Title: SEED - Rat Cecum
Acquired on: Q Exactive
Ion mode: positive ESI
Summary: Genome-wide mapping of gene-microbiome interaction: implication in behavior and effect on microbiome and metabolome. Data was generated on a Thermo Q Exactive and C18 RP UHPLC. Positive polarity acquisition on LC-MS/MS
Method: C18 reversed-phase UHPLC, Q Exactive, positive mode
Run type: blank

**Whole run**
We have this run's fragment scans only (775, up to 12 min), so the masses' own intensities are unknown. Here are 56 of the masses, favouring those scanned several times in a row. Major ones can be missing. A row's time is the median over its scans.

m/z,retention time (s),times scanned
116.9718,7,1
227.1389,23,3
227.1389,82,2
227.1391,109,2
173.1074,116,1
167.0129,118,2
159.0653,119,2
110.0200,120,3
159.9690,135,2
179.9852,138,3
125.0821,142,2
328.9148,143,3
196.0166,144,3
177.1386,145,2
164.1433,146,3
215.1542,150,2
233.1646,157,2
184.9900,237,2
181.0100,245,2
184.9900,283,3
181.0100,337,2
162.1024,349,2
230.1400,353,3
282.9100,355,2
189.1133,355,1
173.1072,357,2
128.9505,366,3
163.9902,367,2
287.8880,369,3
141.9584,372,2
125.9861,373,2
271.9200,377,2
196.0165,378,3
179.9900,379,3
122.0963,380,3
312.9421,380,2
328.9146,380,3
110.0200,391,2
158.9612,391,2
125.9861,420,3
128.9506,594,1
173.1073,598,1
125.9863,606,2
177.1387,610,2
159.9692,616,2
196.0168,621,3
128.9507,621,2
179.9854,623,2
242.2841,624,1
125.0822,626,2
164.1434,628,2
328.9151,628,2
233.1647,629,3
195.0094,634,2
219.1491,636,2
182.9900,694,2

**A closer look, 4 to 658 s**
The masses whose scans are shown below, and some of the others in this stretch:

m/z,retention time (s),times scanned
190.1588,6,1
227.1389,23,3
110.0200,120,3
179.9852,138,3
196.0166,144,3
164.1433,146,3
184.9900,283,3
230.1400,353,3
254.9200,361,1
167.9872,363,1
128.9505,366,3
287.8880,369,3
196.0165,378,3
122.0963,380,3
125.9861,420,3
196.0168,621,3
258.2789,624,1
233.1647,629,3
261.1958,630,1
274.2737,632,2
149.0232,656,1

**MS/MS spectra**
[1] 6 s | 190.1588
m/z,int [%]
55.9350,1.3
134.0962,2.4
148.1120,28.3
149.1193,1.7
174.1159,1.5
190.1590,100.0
Likely formula C13H19N ([M+H]+, ion C13H20N+).
Peaks: m/z 134.0962 C9H12N+; m/z 148.1120 C10H14N+; m/z 190.1590 C13H20N+ (precursor)

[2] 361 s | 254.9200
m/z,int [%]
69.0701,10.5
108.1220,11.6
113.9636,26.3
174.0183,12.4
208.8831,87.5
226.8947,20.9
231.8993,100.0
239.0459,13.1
Reads as inorganic or metal-containing ion.

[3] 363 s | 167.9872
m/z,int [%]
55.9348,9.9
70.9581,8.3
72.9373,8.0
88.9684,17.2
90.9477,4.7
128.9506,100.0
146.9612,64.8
Reads as inorganic or metal-containing ion.

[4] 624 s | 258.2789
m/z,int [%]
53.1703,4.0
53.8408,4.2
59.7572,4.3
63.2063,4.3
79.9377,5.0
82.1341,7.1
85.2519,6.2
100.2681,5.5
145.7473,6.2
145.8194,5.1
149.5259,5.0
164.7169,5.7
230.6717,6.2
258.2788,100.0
Composition C16H36NO+; not identified further. This scan alone may not settle the call.

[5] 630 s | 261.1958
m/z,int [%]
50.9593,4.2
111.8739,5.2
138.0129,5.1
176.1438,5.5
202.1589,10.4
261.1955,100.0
Likely formula C16H24N2O ([M+H]+, ion C16H25N2O+).
Peaks: m/z 176.1438 C12H18N+; m/z 202.1589 C14H20N+; m/z 261.1955 C16H25N2O+ (precursor)

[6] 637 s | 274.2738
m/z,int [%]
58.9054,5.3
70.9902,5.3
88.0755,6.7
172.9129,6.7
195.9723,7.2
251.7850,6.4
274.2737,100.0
Tentative composition C16H36NO2+.

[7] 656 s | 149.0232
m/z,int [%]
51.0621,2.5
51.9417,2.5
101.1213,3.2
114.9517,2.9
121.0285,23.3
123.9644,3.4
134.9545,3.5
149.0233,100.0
Tentative composition C8H5O3+.
Peaks: m/z 121.0285 C7H5O2+; m/z 149.0233 C8H5O3+ (precursor)

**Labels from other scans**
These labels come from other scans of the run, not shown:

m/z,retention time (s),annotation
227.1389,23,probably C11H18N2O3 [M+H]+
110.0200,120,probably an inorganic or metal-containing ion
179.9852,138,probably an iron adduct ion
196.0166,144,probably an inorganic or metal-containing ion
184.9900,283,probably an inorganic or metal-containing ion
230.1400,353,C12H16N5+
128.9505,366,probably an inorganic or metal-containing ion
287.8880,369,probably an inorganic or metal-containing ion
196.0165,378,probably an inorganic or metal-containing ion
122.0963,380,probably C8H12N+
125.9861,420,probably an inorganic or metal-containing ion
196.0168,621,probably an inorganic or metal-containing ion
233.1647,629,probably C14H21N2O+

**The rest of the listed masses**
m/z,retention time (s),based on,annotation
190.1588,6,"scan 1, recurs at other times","probably C13H19N [M+H]+ (perhaps background, or a peak's tail)"
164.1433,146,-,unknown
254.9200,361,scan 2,probably an inorganic or metal-containing ion
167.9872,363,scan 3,probably an inorganic or metal-containing ion
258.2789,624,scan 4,probably C16H36NO+
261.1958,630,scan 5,probably C16H24N2O [M+H]+
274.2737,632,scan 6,tentatively C16H36NO2+
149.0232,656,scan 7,tentatively C8H5O3+